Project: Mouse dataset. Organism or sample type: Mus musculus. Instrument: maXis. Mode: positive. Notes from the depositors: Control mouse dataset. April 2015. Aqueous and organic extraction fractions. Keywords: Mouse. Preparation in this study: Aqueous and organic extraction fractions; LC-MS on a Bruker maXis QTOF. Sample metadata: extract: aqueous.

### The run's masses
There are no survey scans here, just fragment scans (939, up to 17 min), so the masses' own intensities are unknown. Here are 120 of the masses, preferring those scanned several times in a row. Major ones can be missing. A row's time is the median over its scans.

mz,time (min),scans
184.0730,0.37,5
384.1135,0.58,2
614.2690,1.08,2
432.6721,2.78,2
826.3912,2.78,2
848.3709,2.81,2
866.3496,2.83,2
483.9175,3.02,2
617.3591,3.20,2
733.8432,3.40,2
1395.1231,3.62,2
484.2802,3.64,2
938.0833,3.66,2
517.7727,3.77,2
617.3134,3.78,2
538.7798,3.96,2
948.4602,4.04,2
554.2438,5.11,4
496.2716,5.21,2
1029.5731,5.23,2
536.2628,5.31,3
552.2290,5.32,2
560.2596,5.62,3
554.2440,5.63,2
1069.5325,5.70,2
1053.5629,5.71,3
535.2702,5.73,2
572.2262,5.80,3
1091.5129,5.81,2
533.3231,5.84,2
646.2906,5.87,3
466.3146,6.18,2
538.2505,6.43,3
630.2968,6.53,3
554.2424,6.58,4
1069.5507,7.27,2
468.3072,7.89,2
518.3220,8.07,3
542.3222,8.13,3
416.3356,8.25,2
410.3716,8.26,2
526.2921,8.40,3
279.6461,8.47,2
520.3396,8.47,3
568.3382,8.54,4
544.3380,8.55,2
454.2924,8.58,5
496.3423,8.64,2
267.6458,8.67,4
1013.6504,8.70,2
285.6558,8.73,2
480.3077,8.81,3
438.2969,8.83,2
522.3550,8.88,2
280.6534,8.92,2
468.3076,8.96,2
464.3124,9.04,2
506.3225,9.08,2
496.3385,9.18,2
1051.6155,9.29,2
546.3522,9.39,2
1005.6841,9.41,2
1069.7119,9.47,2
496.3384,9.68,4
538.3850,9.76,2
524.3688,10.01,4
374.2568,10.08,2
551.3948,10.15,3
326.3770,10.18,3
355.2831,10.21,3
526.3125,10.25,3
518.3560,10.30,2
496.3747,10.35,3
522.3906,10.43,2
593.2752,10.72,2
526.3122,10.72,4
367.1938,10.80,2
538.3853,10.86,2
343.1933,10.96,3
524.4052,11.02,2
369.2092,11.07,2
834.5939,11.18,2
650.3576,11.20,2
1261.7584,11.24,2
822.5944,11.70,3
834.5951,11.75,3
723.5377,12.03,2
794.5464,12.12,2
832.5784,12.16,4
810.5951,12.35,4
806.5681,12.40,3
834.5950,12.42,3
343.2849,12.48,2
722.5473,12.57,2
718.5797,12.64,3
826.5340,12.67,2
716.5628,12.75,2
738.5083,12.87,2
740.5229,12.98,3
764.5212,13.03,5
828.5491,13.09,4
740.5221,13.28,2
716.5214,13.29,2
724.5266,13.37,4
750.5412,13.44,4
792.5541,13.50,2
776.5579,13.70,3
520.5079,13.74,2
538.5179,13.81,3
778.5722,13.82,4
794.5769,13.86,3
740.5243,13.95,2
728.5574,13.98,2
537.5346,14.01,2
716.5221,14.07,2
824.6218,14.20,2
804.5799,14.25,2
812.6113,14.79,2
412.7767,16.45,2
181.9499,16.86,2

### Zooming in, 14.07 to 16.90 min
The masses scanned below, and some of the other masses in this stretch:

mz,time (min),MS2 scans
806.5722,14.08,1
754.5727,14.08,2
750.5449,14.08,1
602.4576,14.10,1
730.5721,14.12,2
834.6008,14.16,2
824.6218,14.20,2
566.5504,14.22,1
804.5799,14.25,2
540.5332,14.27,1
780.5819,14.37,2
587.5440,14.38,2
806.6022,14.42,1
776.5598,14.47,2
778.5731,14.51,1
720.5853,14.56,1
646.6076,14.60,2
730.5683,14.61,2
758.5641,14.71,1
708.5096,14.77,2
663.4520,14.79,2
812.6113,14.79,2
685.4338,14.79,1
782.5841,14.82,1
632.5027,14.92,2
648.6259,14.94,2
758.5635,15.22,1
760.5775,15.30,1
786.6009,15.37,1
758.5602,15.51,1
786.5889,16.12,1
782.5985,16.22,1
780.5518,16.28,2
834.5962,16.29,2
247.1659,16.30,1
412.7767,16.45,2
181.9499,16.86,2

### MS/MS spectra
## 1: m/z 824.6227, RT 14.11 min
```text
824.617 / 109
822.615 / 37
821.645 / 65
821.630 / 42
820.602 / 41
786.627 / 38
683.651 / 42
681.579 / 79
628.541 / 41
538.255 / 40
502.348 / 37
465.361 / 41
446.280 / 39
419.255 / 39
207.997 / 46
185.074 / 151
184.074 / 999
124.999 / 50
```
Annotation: Tentative composition C47H87NO8P+.
Peak formulas, by exact mass: m/z 124.999 C2H6O4P+

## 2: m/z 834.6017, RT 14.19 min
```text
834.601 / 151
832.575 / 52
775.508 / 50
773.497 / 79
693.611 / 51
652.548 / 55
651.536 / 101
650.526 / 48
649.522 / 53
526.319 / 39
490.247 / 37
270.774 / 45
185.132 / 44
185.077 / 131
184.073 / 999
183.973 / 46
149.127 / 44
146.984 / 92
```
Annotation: Likely formula C48H84NO8P ([M+H]+, ion C48H85NO8P+). (p = 0.84). Class: Glycerophospholipids.
Peak formulas, by exact mass: m/z 146.984 C4H4O4P+; m/z 185.132 C14H17+; m/z 649.522 C43H69O4+; m/z 651.536 C43H71O4+ loss of C5H14NO4P; m/z 834.601 C48H85NO8P+ precursor

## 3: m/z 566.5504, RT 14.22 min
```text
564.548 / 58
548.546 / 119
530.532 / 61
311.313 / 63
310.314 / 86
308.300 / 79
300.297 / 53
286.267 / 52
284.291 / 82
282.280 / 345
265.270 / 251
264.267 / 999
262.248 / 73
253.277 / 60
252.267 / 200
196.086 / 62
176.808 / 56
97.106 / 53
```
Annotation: ceramide; Cer 18:1;O2/18:0; C36H71NO3; [M+H]+.
Peak formulas, by exact mass: m/z 252.267 C17H34N+; m/z 264.267 C18H34N+; m/z 282.280 C18H36NO+; m/z 284.291 C18H38NO+; m/z 530.532 C36H68NO+ loss of 2 H2O

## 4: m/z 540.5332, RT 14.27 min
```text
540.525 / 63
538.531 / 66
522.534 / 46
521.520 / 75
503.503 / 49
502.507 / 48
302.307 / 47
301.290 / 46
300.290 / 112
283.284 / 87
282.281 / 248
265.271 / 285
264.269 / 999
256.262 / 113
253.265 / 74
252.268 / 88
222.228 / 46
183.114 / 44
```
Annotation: Tentative composition C34H70NO3+. (p = 0.52).
Peak formulas, by exact mass: m/z 252.268 C17H34N+; m/z 256.262 C16H34NO+; m/z 264.269 C18H34N+; m/z 300.290 C18H38NO2+

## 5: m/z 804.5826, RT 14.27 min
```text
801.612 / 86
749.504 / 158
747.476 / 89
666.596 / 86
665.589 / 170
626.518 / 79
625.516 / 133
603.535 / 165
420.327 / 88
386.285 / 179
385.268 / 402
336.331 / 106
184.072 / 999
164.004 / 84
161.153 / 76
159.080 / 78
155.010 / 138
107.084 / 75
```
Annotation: Tentative composition C47H83NO7P+. This scan alone may not settle the call. (p = 0.78).
Peak formulas, by exact mass: m/z 107.084 C8H11+; m/z 155.010 C3H8O5P+; m/z 159.080 C11H11O+; m/z 161.153 C9H21O2+; m/z 385.268 C18H42O6P+; m/z 386.285 C28H36N+; m/z 603.535 C39H71O4+; m/z 665.589 C45H77O3+ loss of C2H6NO4P

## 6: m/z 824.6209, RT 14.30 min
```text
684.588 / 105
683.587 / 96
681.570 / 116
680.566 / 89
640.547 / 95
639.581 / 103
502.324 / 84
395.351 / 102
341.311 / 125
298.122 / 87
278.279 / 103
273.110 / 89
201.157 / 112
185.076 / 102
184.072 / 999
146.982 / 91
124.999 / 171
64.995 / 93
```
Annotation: Tentative composition C47H87NO8P+.
Peak formulas, by exact mass: m/z 124.999 C2H6O4P+; m/z 146.982 C4H4O4P+; m/z 298.122 C21H16NO+; m/z 395.351 C25H47O3+; m/z 502.324 C26H49NO6P+; m/z 639.581 C40H80O3P+ loss of C7H7NO5; m/z 680.566 C41H79NO4P+ loss of C6H8O4; m/z 684.588 C44H78NO4+ loss of C3H9O4P

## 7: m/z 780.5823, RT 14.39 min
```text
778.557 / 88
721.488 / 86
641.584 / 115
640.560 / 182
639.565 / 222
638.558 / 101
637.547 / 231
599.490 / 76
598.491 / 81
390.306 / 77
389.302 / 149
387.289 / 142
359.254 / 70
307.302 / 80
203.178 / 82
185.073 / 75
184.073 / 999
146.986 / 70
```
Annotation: Tentative composition C45H83NO7P+. (p = 0.66).
Peak formulas, by exact mass: m/z 203.178 C15H23+; m/z 359.254 C23H35O3+; m/z 387.289 C25H39O3+; m/z 389.302 C25H41O3+; m/z 638.558 C39H77NO3P+ loss of C6H6O4; m/z 639.565 C43H75O3+ loss of C2H8NO4P; m/z 641.584 C43H77O3+ loss of C2H6NO4P

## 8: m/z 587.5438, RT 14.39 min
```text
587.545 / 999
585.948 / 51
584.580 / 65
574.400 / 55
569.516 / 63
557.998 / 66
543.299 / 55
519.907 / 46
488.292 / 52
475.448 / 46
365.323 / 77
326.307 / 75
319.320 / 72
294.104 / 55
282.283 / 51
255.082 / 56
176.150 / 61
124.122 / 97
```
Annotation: Ion formula C36H72N2NaO2+; adduct and structure open. Another ion of the same compound would help confirm this.

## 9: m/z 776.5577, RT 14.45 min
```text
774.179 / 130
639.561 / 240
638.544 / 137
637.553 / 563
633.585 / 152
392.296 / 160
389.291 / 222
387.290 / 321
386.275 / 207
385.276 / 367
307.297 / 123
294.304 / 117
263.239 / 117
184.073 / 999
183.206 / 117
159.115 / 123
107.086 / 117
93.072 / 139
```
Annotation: Tentative composition C45H79NO7P+. (p = 0.56). Class: Glycerophospholipids.
Peak formulas, by exact mass: m/z 107.086 C8H11+; m/z 159.115 C12H15+; m/z 307.297 C21H39O+; m/z 637.553 C43H73O3+ loss of C2H6NO4P

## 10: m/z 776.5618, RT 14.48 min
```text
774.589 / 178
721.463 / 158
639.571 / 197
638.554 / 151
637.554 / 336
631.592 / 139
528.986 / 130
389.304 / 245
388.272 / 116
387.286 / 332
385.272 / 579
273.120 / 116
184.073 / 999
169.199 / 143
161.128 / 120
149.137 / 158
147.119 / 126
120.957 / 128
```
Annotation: Tentative composition C45H79NO7P+. This scan alone may not settle the call. (p = 0.64).
Peak formulas, by exact mass: m/z 387.286 C25H39O3+; m/z 389.304 C25H41O3+; m/z 637.554 C43H73O3+ loss of C2H6NO4P; m/z 639.571 C43H75O3+ loss of C2H4NO4P

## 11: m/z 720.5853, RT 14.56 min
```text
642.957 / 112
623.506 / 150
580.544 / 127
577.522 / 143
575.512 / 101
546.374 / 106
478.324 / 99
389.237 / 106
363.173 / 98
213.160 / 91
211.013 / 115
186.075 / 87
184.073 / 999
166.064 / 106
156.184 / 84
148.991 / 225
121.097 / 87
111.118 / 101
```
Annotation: [M+H]+ of PC O-32:0, C40H82NO7P (rule-based lipid annotation).
Peak formulas, by exact mass: m/z 166.064 C12H8N+; m/z 478.324 C24H49NO6P+; m/z 575.512 C34H72O4P+ loss of C6H11NO3

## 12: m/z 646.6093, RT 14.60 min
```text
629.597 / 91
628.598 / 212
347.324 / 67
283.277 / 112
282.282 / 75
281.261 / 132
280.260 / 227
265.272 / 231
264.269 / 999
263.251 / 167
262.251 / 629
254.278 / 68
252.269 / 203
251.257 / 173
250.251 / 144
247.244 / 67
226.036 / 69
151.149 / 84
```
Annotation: Tentative composition C42H80NO3+. (p = 0.76). Class: Sphingolipids.
Peak formulas, by exact mass: m/z 151.149 C11H19+; m/z 250.251 C17H32N+; m/z 252.269 C17H34N+; m/z 262.251 C18H32N+; m/z 264.269 C18H34N+; m/z 280.260 C18H34NO+; m/z 628.598 C42H78NO2+ loss of H2O

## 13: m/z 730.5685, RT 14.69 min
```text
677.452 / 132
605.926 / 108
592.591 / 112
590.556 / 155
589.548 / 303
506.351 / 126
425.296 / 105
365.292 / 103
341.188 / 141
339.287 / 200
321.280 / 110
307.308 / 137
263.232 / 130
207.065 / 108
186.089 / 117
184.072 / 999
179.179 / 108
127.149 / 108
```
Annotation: Level 4: C41H81NO7P+.
Peak formulas, by exact mass: m/z 127.149 C9H19+; m/z 179.179 C13H23+; m/z 207.065 C11H11O4+; m/z 321.280 C21H37O2+; m/z 339.287 C21H39O3+; m/z 590.556 C35H77NO3P+ loss of C6H4O4

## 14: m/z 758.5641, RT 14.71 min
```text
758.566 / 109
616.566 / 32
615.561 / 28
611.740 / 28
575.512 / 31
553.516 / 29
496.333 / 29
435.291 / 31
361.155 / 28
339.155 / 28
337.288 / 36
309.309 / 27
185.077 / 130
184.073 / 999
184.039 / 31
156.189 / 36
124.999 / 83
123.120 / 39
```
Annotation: [M+H]+ of PC 34:2, C42H80NO8P (rule-based lipid annotation).
Peak formulas, by exact mass: m/z 124.999 C2H6O4P+; m/z 758.566 C42H81NO8P+ precursor

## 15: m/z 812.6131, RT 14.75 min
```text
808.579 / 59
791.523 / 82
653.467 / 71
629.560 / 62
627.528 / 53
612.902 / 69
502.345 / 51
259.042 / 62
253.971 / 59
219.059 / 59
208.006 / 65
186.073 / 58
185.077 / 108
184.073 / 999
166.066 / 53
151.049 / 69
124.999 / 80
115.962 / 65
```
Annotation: Fragments are those of a phosphatidylcholine. Mass fits PC 38:3, C46H86NO8P, as [M+H]+. Sum composition; the individual chains are not resolved.
Peak formulas, by exact mass: m/z 124.999 C2H6O4P+; m/z 166.066 C12H8N+; m/z 502.345 C23H53NO8P+; m/z 627.528 C41H71O4+

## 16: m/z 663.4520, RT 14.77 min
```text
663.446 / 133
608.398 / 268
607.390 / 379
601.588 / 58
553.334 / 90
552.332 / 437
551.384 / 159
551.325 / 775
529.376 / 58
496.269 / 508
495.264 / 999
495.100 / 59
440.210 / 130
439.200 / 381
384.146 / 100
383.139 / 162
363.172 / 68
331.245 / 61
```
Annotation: Formula C42H63O4P, ion [M+H]+. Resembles Tris(2,4-di-tert-butylphenyl)phosphate (CC(C)(C)c1ccc(OP(=O)(Oc2ccc(C(C)(C)C)cc2C(C)(C)C)Oc2ccc(C(C)(C)C)cc2C(C)(C)C)c(C(C)(C)C)c1) but not peak for peak; possibly an isomer. Compound class: Organic acids and derivatives / Organic phosphoric acids and derivatives.
Peak formulas, by exact mass: m/z 383.139 C22H24O4P+; m/z 439.200 C26H32O4P+; m/z 495.264 C30H40O4P+ loss of C12H24; m/z 551.325 C34H48O4P+ loss of C8H16; m/z 607.390 C38H56O4P+ loss of C4H8; m/z 663.446 C42H64O4P+ precursor

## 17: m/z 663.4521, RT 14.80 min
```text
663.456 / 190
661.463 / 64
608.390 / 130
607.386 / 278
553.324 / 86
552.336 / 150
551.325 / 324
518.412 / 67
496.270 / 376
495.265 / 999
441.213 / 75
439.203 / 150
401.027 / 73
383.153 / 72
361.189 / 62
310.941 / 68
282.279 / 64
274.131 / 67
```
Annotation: [M+H]+ of C42H63O4P. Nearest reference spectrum Tris(2,4-di-tert-butylphenyl)phosphate, CC(C)(C)c1ccc(OP(=O)(Oc2ccc(C(C)(C)C)cc2C(C)(C)C)Oc2ccc(C(C)(C)C)cc2C(C)(C)C)c(C(C)(C)C)c1; the fit is partial, so an isomer is as likely. Class: Organic acids and derivatives / Organic phosphoric acids and derivatives.
Peak formulas, by exact mass: m/z 439.203 C26H32O4P+; m/z 441.213 C26H34O4P+; m/z 495.265 C30H40O4P+ loss of C12H24; m/z 551.325 C34H48O4P+ loss of C8H16; m/z 663.456 C42H64O4P+ precursor

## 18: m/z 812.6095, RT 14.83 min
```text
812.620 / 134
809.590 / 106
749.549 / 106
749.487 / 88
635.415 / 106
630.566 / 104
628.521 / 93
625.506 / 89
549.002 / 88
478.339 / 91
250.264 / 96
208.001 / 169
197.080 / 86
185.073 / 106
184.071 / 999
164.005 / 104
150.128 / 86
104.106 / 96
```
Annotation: Tentative composition C46H87NO8P+. (p = 0.56).
Peak formulas, by exact mass: m/z 104.106 C5H14NO+; m/z 150.128 C10H16N+; m/z 197.080 C10H13O4+; m/z 749.549 C44H78O7P+; m/z 812.620 C46H87NO8P+ precursor

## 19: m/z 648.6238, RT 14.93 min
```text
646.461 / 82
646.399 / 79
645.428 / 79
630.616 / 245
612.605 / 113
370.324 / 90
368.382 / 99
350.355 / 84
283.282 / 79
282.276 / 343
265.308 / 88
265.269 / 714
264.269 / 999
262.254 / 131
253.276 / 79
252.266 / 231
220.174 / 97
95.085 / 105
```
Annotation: Level 3: Cer 18:1;O2/24:1 | C42H81NO3 | [M+H]+.
Peak formulas, by exact mass: m/z 95.085 C7H11+; m/z 252.266 C17H34N+; m/z 264.269 C18H34N+; m/z 282.276 C18H36NO+; m/z 612.605 C42H78NO+ loss of 2 H2O; m/z 630.616 C42H80NO2+ loss of H2O

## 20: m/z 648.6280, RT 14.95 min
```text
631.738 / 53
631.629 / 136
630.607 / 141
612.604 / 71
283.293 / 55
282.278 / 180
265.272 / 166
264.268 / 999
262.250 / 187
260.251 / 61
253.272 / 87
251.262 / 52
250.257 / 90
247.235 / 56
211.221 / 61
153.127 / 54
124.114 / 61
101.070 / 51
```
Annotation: Fragments are those of a ceramide. Mass fits Cer 18:1;O2/24:1, C42H81NO3, as [M+H]+.
Peak formulas, by exact mass: m/z 153.127 C10H17O+; m/z 262.250 C18H32N+; m/z 264.268 C18H34N+; m/z 282.278 C18H36NO+; m/z 612.604 C42H78NO+ loss of 2 H2O

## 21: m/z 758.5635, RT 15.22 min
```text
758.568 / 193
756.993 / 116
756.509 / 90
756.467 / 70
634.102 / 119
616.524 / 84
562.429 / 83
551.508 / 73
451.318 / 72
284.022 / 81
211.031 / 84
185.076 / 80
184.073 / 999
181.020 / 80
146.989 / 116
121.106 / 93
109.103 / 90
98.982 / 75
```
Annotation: [M+H]+ of PC 34:2, C42H80NO8P (rule-based lipid annotation).
Peak formulas, by exact mass: m/z 98.982 H4O4P+; m/z 451.318 C23H48O6P+; m/z 758.568 C42H81NO8P+ precursor

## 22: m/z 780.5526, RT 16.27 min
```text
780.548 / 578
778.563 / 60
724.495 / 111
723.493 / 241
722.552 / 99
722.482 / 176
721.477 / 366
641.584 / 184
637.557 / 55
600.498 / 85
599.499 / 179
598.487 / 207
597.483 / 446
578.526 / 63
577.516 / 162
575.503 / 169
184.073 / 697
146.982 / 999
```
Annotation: Tentative composition C44H79NO8P+. (p = 0.82). Class: Glycerophospholipids.
Peak formulas, by exact mass: m/z 575.503 C37H67O4+; m/z 577.516 C37H69O4+; m/z 599.499 C39H67O4+ loss of C5H12NO4P; m/z 600.498 C38H66NO4+ loss of C6H13O4P; m/z 637.557 C43H73O3+ loss of CH6NO5P; m/z 641.584 C43H77O3+ loss of CH2NO5P; m/z 721.477 C41H70O8P+ loss of C3H9N; m/z 723.493 C41H72O8P+ loss of C3H7N; m/z 780.548 C44H79NO8P+ precursor

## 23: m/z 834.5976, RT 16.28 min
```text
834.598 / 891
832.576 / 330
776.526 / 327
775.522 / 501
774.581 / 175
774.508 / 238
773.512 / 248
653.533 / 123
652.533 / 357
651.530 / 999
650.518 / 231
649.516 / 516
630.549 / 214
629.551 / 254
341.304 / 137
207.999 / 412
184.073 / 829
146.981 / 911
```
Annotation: Likely the lipid PC 40:6 (C48H84NO8P, [M+H]+). This scan alone may not settle the call. (p = 0.74).
Peak formulas, by exact mass: m/z 207.999 C5H7NO6P+; m/z 341.304 C21H41O3+; m/z 629.551 C41H73O4+; m/z 775.522 C45H76O8P+ loss of C3H9N; m/z 776.526 C44H75NO8P+ loss of C4H10; m/z 834.598 C48H85NO8P+ precursor

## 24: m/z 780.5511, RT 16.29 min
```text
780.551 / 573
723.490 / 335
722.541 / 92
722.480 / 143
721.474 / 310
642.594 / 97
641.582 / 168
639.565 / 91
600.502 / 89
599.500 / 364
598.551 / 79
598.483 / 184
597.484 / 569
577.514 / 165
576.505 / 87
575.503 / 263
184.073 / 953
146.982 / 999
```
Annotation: Ion formula C42H80NNaO8P+; adduct and structure open. (p = 0.98). Class: Glycerophospholipids.
Peak formulas, by exact mass: m/z 146.982 C2H5NaO4P+; m/z 639.565 C41H76NaO3+ loss of CH4NO5P; m/z 641.582 C41H78NaO3+ loss of CH2NO5P; m/z 721.474 C39H71NaO8P+ loss of C3H9N; m/z 723.490 C39H73NaO8P+ loss of C3H7N; m/z 780.551 C42H80NNaO8P+ precursor

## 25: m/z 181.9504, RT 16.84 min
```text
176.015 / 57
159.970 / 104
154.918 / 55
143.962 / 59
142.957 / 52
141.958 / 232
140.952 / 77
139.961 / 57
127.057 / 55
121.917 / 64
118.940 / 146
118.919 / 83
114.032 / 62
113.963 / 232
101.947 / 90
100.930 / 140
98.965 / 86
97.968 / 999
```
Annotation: Reads as inorganic or metal-containing ion. (p = 0.80)

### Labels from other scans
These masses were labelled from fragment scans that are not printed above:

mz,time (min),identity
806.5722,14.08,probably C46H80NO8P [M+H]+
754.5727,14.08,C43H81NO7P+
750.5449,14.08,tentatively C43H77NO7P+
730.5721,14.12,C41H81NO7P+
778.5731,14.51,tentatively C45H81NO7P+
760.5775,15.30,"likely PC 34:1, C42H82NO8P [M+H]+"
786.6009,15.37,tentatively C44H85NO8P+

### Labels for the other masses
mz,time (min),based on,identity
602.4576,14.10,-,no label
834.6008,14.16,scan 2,probably C48H84NO8P [M+H]+
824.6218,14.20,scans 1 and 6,tentatively C47H87NO8P+
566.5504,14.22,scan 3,"Cer 18:1;O2/18:0, C36H71NO3 [M+H]+"
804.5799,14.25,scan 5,tentatively C47H83NO7P+
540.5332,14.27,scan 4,tentatively C34H70NO3+
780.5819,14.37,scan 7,tentatively C45H83NO7P+
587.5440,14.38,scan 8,probably C36H72N2NaO2+
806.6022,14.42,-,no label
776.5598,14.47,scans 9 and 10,tentatively C45H79NO7P+
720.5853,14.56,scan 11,"PC O-32:0, C40H82NO7P [M+H]+"
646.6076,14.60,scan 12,tentatively C42H80NO3+
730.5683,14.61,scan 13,C41H81NO7P+
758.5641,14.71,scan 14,"PC 34:2, C42H80NO8P [M+H]+"
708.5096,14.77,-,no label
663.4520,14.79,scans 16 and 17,"tentatively Tris(2,4-di-tert-butylphenyl)phosphate or an isomer, C42H63O4P [M+H]+, usually a lab contaminant"
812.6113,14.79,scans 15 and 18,"PC 38:3, C46H86NO8P [M+H]+"
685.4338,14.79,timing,"probably [M+Na]+ of the molecule that gives 663.4520 (tentatively Tris(2,4-di-tert-butylphenyl)phosphate or an isomer), usually a lab contaminant"
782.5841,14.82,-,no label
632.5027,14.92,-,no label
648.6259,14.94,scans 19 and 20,"Cer 18:1;O2/24:1, C42H81NO3 [M+H]+"
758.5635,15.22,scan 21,"PC 34:2, C42H80NO8P [M+H]+"
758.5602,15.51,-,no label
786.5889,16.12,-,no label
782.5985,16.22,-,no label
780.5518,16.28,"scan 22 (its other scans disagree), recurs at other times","tentatively C44H79NO8P+ (perhaps background, or a peak's tail)"
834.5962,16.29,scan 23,"likely PC 40:6, C48H84NO8P [M+H]+"
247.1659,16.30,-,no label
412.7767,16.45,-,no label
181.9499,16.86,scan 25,probably an inorganic or metal-containing ion

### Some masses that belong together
- At 14.79 min, 2 masses probably come from one molecule, tentatively Tris(2,4-di-tert-butylphenyl)phosphate or an isomer (C42H63O4P), usually a lab contaminant: 663.4520 [M+H]+ and 685.4338 [M+Na]+.